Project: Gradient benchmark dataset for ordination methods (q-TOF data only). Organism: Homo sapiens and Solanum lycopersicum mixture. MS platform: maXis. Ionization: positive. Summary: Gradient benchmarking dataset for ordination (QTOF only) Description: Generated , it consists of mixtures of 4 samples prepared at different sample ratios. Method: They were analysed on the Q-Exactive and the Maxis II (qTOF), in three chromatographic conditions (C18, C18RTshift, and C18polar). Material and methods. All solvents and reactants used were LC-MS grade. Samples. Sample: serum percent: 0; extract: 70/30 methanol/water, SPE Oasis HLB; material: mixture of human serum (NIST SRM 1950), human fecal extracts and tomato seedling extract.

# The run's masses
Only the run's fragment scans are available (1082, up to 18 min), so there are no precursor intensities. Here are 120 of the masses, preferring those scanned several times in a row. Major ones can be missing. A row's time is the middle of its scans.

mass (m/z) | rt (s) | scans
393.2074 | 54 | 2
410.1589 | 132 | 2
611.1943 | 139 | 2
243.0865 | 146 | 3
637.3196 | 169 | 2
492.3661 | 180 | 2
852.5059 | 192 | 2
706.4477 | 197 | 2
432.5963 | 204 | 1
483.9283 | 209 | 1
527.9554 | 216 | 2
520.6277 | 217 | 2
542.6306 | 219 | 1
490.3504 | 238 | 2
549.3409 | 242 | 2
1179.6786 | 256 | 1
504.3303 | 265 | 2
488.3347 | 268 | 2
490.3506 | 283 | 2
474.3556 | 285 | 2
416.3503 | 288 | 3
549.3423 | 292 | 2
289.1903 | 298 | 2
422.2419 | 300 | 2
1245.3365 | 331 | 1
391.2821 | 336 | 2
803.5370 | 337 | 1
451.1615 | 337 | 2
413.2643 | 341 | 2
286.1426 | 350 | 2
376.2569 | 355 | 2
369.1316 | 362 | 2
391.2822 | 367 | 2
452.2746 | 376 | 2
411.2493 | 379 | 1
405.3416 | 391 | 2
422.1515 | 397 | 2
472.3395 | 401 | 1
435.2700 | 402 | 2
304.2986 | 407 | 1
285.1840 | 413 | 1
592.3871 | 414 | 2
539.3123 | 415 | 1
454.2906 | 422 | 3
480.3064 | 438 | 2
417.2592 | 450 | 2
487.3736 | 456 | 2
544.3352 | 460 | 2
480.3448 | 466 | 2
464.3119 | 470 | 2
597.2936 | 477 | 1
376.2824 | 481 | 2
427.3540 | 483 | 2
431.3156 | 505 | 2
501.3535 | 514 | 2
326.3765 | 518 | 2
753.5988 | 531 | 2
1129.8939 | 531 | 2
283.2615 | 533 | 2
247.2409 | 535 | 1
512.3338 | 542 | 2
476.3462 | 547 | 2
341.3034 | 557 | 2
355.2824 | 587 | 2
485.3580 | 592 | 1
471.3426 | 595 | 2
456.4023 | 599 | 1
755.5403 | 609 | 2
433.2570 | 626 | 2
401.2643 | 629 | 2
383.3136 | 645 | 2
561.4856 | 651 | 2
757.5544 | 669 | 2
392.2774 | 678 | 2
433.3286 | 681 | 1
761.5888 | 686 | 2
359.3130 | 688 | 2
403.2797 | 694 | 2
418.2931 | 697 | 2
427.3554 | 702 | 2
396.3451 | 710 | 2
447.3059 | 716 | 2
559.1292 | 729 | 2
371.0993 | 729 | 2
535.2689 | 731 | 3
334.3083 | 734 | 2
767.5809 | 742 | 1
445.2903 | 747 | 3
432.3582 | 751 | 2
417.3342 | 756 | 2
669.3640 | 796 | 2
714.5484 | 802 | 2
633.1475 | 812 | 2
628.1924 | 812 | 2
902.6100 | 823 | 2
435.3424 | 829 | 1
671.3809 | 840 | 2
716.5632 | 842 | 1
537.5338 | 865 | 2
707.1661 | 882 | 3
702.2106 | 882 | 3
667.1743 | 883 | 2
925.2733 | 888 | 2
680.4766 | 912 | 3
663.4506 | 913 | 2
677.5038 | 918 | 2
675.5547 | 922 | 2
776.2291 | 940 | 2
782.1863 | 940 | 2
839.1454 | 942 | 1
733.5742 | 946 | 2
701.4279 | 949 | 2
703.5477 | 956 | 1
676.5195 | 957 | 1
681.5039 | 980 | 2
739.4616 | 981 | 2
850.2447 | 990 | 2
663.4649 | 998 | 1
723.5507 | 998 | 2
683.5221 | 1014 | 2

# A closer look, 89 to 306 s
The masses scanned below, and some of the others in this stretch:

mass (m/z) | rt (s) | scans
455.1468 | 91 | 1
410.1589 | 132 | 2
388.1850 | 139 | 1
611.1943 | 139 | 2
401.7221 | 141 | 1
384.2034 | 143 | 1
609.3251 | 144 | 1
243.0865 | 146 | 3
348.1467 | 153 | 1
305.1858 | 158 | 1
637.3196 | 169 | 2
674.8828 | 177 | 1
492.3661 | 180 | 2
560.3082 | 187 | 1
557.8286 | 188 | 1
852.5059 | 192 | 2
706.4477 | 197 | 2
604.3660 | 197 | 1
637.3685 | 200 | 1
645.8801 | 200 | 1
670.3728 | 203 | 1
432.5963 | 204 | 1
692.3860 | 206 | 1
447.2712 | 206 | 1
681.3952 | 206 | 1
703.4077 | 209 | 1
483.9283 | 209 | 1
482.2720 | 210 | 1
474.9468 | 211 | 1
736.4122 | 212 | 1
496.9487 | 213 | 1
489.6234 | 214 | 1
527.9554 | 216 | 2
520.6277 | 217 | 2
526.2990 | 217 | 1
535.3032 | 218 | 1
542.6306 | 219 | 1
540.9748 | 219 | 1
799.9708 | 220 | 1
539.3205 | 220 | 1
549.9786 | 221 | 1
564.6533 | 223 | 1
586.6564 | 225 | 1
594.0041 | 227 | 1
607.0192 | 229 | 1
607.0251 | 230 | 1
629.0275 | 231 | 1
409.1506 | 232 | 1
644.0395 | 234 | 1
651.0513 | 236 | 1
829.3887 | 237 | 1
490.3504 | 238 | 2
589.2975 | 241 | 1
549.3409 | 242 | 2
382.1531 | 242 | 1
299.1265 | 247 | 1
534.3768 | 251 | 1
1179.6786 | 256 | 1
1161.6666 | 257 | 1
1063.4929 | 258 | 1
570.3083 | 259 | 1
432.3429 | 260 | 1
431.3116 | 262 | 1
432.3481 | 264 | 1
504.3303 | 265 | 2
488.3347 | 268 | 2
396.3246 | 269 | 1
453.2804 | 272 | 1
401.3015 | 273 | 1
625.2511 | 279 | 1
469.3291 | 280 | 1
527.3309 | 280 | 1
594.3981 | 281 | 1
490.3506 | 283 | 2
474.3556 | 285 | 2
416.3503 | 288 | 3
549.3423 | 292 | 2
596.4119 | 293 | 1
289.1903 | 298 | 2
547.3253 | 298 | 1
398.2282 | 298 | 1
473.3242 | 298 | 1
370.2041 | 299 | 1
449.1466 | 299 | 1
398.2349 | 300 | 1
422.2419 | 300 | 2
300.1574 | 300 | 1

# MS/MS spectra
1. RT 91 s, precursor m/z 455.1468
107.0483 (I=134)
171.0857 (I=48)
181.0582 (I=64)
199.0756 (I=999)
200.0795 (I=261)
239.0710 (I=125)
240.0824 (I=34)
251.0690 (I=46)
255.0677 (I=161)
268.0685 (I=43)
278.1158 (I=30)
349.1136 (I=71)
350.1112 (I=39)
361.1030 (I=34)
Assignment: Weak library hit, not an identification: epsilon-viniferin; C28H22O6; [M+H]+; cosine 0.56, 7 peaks. No formula scored well.

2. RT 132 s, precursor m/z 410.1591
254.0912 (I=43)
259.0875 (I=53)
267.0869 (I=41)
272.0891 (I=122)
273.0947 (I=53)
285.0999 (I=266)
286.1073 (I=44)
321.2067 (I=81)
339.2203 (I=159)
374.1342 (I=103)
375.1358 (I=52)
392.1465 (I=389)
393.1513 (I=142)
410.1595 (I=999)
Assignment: Best ion formula, uncertain: C23H24NO6+. This scan alone may not settle the call.

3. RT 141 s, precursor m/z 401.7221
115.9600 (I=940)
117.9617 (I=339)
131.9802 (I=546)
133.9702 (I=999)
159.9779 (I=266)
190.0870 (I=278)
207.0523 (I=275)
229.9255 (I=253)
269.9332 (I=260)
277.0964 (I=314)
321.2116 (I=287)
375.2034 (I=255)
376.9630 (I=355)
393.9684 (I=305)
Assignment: Reads as inorganic or metal-containing ion. Estimated probability 0.65.

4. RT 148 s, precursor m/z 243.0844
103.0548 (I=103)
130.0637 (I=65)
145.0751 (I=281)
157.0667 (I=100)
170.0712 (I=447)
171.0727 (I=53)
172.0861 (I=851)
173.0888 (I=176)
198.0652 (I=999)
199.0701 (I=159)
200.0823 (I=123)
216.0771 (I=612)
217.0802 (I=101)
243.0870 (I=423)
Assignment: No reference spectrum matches. No formula scored well. Fragments with one fitting formula: 172.0861 C10H10N3+, 145.0751 C9H9N2+, 103.0548 C8H7+.

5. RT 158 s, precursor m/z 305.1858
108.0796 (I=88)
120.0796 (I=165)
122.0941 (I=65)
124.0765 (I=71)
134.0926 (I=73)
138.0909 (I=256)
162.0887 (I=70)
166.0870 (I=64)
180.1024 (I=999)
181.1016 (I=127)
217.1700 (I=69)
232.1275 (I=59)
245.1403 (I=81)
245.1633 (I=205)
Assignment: Ion formula C17H25N2O3+; adduct and structure open. Estimated probability 0.98.
Peaks: 120.0796 C8H10N+; 124.0765 C7H10NO+; 138.0909 C8H12NO+; 166.0870 C9H12NO2+; 180.1024 C10H14NO2+; 181.1016 C14H13+; 217.1700 C14H21N2+; 245.1633 C15H21N2O+

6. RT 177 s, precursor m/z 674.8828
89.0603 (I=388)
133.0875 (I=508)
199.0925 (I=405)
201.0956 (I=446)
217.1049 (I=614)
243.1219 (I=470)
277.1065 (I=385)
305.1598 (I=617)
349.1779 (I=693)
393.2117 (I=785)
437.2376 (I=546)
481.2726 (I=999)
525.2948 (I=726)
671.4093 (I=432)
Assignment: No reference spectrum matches. No formula scored well. Fragments with one fitting formula: 89.0603 C4H9O2+.

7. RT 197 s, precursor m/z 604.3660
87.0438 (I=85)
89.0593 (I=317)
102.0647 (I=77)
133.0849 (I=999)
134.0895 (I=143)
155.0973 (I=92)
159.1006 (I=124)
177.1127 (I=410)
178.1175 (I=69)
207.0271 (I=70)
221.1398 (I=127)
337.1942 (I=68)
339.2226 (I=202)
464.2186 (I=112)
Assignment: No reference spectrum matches. No formula scored well. Fragments with one fitting formula: 89.0593 C4H9O2+, 87.0438 C4H7O2+.

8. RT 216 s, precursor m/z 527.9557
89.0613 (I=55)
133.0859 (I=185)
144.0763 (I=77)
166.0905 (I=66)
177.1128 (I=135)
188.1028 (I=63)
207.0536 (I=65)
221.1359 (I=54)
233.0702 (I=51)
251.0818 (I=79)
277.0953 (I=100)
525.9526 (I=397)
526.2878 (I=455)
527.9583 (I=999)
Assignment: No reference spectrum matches. No formula scored well. Fragments with one fitting formula: 144.0763 C5H10N3O2+, 133.0859 C6H13O3+.

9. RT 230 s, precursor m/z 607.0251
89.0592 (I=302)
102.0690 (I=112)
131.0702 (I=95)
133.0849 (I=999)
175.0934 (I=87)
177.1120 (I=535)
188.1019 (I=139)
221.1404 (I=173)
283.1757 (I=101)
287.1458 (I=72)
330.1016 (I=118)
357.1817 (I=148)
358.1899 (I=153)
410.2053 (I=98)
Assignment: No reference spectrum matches. No formula scored well. Fragments with one fitting formula: 131.0702 C6H11O3+, 89.0592 C4H9O2+.

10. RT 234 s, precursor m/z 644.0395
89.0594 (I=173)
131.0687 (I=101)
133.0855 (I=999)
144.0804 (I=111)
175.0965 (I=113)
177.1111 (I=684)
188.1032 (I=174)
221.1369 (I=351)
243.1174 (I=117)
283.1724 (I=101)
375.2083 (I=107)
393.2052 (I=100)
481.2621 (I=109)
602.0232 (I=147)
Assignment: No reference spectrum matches. No formula scored well. Fragments with one fitting formula: 144.0804 C10H10N+, 89.0594 C4H9O2+.

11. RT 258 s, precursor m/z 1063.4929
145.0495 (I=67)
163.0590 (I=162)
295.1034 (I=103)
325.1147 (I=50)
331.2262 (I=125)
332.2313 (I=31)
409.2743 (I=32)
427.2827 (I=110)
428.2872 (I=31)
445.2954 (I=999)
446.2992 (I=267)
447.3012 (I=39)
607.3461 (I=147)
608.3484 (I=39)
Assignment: C50H79O24+; most likely C50H78O24 as [M+H]+. No structure assigned. Estimated probability 0.97. Class: Steroids and steroid derivatives.
Peaks: 145.0495 C6H9O4+; 163.0590 C6H11O5+; 295.1034 C11H19O9+; 331.2262 C21H31O3+; 427.2827 C27H39O4+; 445.2954 C27H41O5+; 607.3461 C33H51O10+

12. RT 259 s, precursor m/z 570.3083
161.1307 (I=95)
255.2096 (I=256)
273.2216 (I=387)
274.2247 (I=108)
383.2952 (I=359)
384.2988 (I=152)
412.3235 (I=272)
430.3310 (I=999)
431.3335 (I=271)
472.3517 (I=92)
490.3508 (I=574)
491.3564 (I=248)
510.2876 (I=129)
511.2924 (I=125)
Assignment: C29H48NO8S+; most likely C29H47NO8S as [M+H]+. No structure assigned. Estimated probability 0.92. Class: Steroids and steroid derivatives.
Peaks: 255.2096 C19H27+; 273.2216 C19H29O+; 430.3310 C27H44NO3+; 490.3508 C29H48NO5+; 510.2876 C27H44NO6S+

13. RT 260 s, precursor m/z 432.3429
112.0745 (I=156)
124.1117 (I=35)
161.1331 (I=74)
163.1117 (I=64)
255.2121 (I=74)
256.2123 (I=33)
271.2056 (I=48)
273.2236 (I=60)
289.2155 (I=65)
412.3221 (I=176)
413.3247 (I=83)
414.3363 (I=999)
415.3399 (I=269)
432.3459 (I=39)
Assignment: C27H46NO3+; most likely C27H45NO3 as [M+H]+. No structure assigned. Estimated probability 0.95. Class: Steroids and steroid derivatives.
Ranked candidates for C27H45NO3 [M+H]+: CC1CNC2C(C)C3C(CC4C5CCC6CC(O)CCC6(C)C5CCC43C)OC2(O)C1 11%; CC1CNC2(CC1O)OC1CC3C4CCC5CC(O)CCC5(C)C4CCC3(C)C1C2C 6%; Peimine, CC1CCC2N(C1)CC1C3CC4C(CC(O)C5CC(O)CCC54C)C3CCC1C2(C)O 4%; something else 79%
Peaks: 161.1331 C12H17+; 163.1117 C11H15O+; 271.2056 C19H27O+; 289.2155 C19H29O2+; 414.3363 C27H44NO2+; 432.3459 precursor

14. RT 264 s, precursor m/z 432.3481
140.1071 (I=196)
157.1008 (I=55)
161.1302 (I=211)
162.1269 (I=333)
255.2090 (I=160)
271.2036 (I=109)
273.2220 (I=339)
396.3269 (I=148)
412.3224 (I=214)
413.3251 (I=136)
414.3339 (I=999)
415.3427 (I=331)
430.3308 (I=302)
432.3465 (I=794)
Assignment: C27H46NO3+; most likely C27H45NO3 as [M+H]+. No structure assigned. Estimated probability 0.96. Class: Steroids and steroid derivatives.
Ranked candidates for C27H45NO3 [M+H]+: CC1CNC2C(C)C3C(CC4C5CCC6CC(O)CCC6(C)C5CCC43C)OC2(O)C1 8%; CC1CNC2(OC3CC4C5CCC6CC(O)CCC6(C)C5CCC4(C)C3C2C)C(O)C1 3%; something else 89%
Peaks: 140.1071 C8H14NO+; 157.1008 C12H13+; 162.1269 C11H16N+; 255.2090 C19H27+; 273.2220 C19H29O+; 396.3269 C27H42NO+; 414.3339 C27H44NO2+; 415.3427 C27H45NO2+•; 432.3465 precursor

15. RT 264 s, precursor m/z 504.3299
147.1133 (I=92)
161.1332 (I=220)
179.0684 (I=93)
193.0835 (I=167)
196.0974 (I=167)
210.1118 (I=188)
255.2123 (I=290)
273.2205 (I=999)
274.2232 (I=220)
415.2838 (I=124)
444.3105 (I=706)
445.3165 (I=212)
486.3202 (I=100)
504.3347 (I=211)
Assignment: C29H46NO6+; most likely C29H45NO6 as [M+H]+. No structure assigned. Estimated probability 0.93. Class: Steroids and steroid derivatives.
Ranked candidates for C29H45NO6 [M+H]+: CC(=O)OC1CC(C(=O)O)CNC12OC1CC3C4CCC5CC(O)CCC5(C)C4CCC3(C)C1C2C (in silico) 11%; something else 89%
Peaks: 161.1332 C12H17+; 196.0974 C10H14NO3+; 210.1118 C11H16NO3+; 273.2205 C19H29O+; 415.2838 C26H39O4+; 444.3105 C27H42NO4+; 486.3202 C29H44NO5+; 504.3347 precursor

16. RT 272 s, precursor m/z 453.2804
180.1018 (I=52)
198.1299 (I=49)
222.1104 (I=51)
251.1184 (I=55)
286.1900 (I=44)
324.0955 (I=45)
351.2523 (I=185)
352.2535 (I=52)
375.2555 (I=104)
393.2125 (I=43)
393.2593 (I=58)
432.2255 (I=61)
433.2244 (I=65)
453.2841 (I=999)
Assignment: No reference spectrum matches. No formula scored well. Mass differences fit C2H4O2 to 393.2593.

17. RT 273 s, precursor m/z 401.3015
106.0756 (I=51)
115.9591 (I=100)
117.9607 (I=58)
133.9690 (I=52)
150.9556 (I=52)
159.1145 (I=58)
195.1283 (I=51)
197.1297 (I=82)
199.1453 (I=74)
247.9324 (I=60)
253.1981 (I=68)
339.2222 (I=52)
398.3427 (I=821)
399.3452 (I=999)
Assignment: Best ion formula, uncertain: C26H41O3+. This scan alone may not settle the call. Much of the strong signal is not assigned to this ion.

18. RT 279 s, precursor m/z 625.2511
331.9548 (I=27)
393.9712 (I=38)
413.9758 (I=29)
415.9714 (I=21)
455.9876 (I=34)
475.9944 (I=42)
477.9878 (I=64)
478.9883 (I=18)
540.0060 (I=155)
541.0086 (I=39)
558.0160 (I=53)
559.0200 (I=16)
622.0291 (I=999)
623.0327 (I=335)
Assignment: Best ion formula, uncertain: C36H37N2O8+. Much of the strong signal is not assigned to this ion.

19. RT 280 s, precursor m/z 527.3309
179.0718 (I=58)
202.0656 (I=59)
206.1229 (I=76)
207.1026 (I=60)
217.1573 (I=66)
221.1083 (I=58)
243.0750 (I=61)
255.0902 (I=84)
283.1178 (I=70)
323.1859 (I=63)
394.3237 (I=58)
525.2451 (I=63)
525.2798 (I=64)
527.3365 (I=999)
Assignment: Ion formula C30H48NaO6+; adduct and structure open. This scan alone may not settle the call.

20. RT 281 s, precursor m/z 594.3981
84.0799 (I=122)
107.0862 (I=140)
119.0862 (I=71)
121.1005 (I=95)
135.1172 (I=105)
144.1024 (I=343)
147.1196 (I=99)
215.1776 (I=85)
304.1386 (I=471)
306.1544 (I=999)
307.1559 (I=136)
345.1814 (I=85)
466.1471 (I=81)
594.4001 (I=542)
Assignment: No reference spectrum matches. No formula scored well. Fragments with one fitting formula: 144.1024 C7H14NO2+, 135.1172 C10H15+, 121.1005 C9H13+, 119.0862 C9H11+, 107.0862 C8H11+, 84.0799 C5H10N+.

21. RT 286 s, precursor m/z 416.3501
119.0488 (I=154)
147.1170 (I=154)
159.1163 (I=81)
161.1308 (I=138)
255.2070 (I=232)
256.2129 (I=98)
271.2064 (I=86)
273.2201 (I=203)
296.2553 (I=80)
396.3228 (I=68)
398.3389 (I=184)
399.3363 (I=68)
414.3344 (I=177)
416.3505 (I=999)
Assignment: Ion formula C27H46NO2+; adduct and structure open. This scan alone may not settle the call.

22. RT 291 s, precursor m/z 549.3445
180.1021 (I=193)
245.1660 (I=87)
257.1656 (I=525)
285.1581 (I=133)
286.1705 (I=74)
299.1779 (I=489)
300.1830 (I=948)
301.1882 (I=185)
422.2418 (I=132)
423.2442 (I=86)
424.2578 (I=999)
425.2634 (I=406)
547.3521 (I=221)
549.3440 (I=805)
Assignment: Best ion formula, uncertain: C32H45N4O4+. Estimated probability 0.62.
Peaks: 180.1021 C10H14NO2+; 257.1656 C16H21N2O+; 285.1581 C17H21N2O2+; 299.1779 C23H23+; 300.1830 C18H24N2O2+•; 422.2418 C25H32N3O3+; 423.2442 C29H31N2O+; 424.2578 C25H34N3O3+; 549.3440 precursor

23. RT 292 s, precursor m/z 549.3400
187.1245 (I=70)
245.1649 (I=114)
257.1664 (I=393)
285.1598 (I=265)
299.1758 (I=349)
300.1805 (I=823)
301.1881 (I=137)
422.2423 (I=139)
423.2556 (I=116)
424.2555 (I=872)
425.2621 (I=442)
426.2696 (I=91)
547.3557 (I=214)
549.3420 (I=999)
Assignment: Best ion formula, uncertain: C32H45N4O4+.

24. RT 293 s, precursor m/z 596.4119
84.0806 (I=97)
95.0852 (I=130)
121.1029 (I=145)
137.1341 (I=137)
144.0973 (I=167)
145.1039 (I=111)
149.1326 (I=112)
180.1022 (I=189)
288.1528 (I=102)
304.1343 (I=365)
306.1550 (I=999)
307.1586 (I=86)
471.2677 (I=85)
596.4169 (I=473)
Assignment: Best ion formula, uncertain: C33H58NO8+. Estimated probability 0.54.
Peaks: 84.0806 C5H10N+; 95.0852 C7H11+; 149.1326 C11H17+; 180.1022 C10H14NO2+; 304.1343 C20H18NO2+; 306.1550 C13H24NO7+; 596.4169 precursor

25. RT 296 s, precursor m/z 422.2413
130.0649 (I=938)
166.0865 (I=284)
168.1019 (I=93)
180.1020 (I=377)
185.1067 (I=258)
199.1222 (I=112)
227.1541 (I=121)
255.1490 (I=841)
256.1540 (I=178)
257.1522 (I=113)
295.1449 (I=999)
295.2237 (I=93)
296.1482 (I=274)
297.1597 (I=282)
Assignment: C25H32N3O3+; most likely C25H31N3O3 as [M+H]+. No structure assigned. This scan alone may not settle the call. Estimated probability 0.71.
Peaks: 130.0649 C9H8N+; 166.0865 C9H12NO2+; 168.1019 C9H14NO2+; 180.1020 C10H14NO2+; 185.1067 C12H13N2+; 199.1222 C13H15N2+; 227.1541 C15H19N2+; 255.1490 C16H19N2O+; 295.1449 C18H19N2O2+; 297.1597 C18H21N2O2+

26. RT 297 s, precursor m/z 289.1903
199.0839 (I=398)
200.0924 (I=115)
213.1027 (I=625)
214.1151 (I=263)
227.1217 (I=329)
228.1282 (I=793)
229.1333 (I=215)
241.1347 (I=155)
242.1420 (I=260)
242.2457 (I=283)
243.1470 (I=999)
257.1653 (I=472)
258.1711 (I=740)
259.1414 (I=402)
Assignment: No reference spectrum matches. No formula scored well. Mass differences fit CH4O to 257.1653.

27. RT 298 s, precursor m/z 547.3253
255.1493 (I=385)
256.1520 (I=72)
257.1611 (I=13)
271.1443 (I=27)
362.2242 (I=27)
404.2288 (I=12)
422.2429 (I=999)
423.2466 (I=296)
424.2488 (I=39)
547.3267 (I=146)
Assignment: C32H43N4O4+; most likely C32H42N4O4 as [M+H]+. No structure assigned. Estimated probability 0.80. Class: Tetrapyrroles and derivatives.
Peaks: 255.1493 C16H19N2O+; 422.2429 C25H32N3O3+; 547.3267 precursor

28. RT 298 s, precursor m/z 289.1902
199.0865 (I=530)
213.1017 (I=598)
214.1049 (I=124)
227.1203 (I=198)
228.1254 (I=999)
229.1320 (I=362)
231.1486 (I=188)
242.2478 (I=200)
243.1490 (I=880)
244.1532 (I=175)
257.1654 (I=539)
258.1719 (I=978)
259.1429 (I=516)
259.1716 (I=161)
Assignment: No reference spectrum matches. Tentative formulas, best first: C17H25N2O2+ 0.54. The first would be C17H24N2O2 as [M+H]+. If C17H25N2O2+: assigned product ions: 259.1429 C15H19N2O2+, 257.1654 C16H21N2O+, 243.1490 C15H19N2O+, 231.1486 C14H19N2O+, 229.1320 C14H17N2O+. Mass differences fit CH4O to 257.1654, C2H6O to 243.1490.

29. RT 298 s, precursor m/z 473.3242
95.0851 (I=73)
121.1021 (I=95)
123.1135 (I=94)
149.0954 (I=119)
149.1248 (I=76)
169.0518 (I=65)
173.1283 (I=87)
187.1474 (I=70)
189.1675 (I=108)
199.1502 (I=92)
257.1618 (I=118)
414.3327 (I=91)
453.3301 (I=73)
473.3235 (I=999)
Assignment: Best ion formula, uncertain: C29H45O5+.

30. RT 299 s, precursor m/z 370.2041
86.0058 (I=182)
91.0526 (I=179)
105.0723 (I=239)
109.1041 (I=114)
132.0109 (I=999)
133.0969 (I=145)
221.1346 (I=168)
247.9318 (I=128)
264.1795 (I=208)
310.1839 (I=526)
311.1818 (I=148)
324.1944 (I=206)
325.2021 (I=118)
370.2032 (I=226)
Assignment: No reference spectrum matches. Tentative formulas, best first: C19H32NO4S+ 0.09. Mass differences fit C2H4O2 to 310.1839. Fragments with one fitting formula: 133.0969 C5H13N2O2+.

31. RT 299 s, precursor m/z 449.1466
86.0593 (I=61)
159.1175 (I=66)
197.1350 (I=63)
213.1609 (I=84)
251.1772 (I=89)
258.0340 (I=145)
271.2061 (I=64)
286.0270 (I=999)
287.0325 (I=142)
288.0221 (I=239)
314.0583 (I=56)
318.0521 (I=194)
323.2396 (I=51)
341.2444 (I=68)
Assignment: Best ion formula, uncertain: C22H26ClN2O6+. Estimated probability 0.54.
Ranked candidates for C22H25ClN2O6 [M+H]+: CCOC(=O)c1c(COCCNC(C)=O)nc(C)c(C(=O)OC)c1-c1ccccc1Cl (in silico) 12%; something else 88%
Peaks: 86.0593 C4H8NO+; 159.1175 C12H15+; 286.0270 C15H9ClNO3+; 314.0583 C17H13ClNO3+; 318.0521 C16H13ClNO4+

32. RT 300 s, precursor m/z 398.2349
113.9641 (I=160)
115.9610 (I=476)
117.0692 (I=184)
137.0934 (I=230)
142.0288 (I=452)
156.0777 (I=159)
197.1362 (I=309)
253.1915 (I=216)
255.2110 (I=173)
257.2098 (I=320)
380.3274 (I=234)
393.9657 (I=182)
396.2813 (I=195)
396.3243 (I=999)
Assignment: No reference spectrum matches. No formula scored well. Fragments with one fitting formula: 117.0692 C9H9+.

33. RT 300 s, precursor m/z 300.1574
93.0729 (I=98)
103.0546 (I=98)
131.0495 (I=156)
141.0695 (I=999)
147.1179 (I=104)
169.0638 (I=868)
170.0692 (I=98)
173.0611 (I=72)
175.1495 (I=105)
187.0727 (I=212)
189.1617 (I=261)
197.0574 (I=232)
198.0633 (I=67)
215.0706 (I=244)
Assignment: Ion formula C18H22NO3+; adduct and structure open. This scan alone may not settle the call. Estimated probability 0.93.
Peaks: 103.0546 C8H7+; 131.0495 C9H7O+; 141.0695 C11H9+; 169.0638 C12H9O+; 215.0706 C13H11O3+

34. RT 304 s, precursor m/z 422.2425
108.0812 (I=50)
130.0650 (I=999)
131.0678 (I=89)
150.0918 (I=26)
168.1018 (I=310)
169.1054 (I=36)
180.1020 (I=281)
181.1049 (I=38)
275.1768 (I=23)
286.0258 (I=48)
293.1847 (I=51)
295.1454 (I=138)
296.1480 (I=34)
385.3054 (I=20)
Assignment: C25H32N3O3+; most likely C25H31N3O3 as [M+H]+. No structure assigned. Estimated probability 0.89.
Peaks: 108.0812 C7H10N+; 130.0650 C9H8N+; 168.1018 C9H14NO2+; 180.1020 C10H14NO2+; 293.1847 C16H25N2O3+; 295.1454 C18H19N2O2+

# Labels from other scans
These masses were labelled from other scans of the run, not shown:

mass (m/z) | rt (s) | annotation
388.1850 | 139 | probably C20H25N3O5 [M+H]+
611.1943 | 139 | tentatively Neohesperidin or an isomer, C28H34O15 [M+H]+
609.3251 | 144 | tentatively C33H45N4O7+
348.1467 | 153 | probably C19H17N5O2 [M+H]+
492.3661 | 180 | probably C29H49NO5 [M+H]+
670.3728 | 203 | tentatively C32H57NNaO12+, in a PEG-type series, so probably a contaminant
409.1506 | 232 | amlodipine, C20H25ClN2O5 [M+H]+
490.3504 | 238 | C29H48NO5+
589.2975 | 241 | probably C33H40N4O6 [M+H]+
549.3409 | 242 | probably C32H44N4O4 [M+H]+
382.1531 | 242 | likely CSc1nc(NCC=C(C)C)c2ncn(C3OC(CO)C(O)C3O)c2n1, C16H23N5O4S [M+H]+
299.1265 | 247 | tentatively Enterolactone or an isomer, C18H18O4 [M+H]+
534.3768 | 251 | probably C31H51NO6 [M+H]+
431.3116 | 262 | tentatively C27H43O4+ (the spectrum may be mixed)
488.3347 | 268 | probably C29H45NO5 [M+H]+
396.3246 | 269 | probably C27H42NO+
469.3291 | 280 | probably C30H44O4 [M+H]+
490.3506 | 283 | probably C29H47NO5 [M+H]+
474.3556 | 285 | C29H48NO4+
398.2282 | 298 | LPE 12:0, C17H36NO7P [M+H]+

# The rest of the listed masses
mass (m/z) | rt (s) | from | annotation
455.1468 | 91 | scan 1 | unknown
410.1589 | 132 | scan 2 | tentatively C23H24NO6+
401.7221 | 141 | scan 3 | probably an inorganic or metal-containing ion
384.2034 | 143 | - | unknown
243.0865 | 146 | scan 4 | unknown
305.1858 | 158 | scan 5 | C17H25N2O3+
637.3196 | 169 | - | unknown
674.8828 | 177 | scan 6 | unknown
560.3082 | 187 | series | likely a PEG-type polymer or detergent, one of a series 44.026 Da apart in neutral mass
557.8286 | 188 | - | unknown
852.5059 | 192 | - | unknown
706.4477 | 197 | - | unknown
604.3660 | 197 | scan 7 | unknown
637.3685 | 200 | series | likely a PEG-type polymer or detergent, one of a series 44.026 Da apart in neutral mass
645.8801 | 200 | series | likely a PEG-type polymer or detergent, one of a series 44.026 Da apart in neutral mass
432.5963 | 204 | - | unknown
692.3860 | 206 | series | likely a PEG-type polymer or detergent, one of a series 44.026 Da apart in neutral mass
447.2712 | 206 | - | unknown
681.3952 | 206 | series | likely a PEG-type polymer or detergent, one of a series 44.026 Da apart in neutral mass
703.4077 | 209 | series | likely a PEG-type polymer or detergent, one of a series 44.026 Da apart in neutral mass
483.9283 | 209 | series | likely a PEG-type polymer or detergent, one of a series 44.026 Da apart in neutral mass
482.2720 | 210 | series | likely a PEG-type polymer or detergent, one of a series 44.026 Da apart in neutral mass
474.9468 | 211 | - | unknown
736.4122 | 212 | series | likely a PEG-type polymer or detergent, one of a series 44.026 Da apart in neutral mass
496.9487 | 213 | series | likely a PEG-type polymer or detergent, one of a series 44.026 Da apart in neutral mass
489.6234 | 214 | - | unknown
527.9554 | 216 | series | likely a PEG-type polymer or detergent, one of a series 44.026 Da apart in neutral mass
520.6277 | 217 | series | likely a PEG-type polymer or detergent, one of a series 44.026 Da apart in neutral mass
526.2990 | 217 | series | likely a PEG-type polymer or detergent, one of a series 44.026 Da apart in neutral mass
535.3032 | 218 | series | likely a PEG-type polymer or detergent, one of a series 44.026 Da apart in neutral mass
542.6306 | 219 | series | likely a PEG-type polymer or detergent, one of a series 44.026 Da apart in neutral mass
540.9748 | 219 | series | likely a PEG-type polymer or detergent, one of a series 44.026 Da apart in neutral mass
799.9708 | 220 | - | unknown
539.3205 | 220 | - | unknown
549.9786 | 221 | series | likely a PEG-type polymer or detergent, one of a series 44.026 Da apart in neutral mass
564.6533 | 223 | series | likely a PEG-type polymer or detergent, one of a series 44.026 Da apart in neutral mass
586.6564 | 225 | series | likely a PEG-type polymer or detergent, one of a series 44.026 Da apart in neutral mass
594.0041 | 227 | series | likely a PEG-type polymer or detergent, one of a series 44.026 Da apart in neutral mass
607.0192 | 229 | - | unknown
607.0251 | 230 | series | likely a PEG-type polymer or detergent, one of a series 44.026 Da apart in neutral mass
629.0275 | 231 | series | likely a PEG-type polymer or detergent, one of a series 44.026 Da apart in neutral mass
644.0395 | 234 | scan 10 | unknown
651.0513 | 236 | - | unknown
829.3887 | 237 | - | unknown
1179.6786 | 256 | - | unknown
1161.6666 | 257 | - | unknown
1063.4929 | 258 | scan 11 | probably C50H78O24 [M+H]+
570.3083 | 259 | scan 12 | probably C29H47NO8S [M+H]+
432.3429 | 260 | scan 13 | probably C27H45NO3 [M+H]+
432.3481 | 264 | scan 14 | probably C27H45NO3 [M+H]+
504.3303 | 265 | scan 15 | probably C29H45NO6 [M+H]+
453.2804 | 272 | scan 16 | unknown
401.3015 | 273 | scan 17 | tentatively C26H41O3+ (the spectrum may be mixed)
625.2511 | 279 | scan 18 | tentatively C36H37N2O8+ (the spectrum may be mixed)
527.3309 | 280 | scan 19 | probably C30H48NaO6+
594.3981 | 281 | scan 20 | unknown
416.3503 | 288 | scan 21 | probably C27H46NO2+
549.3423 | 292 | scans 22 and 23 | tentatively C32H45N4O4+
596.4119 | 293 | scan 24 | tentatively C33H58NO8+
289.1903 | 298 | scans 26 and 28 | unknown
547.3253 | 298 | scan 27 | probably C32H42N4O4 [M+H]+
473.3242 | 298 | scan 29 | tentatively C29H45O5+
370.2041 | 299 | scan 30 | unknown
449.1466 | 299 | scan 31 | tentatively C22H26ClN2O6+
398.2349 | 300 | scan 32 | unknown
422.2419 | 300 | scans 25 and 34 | probably C25H31N3O3 [M+H]+
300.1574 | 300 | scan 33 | probably C18H22NO3+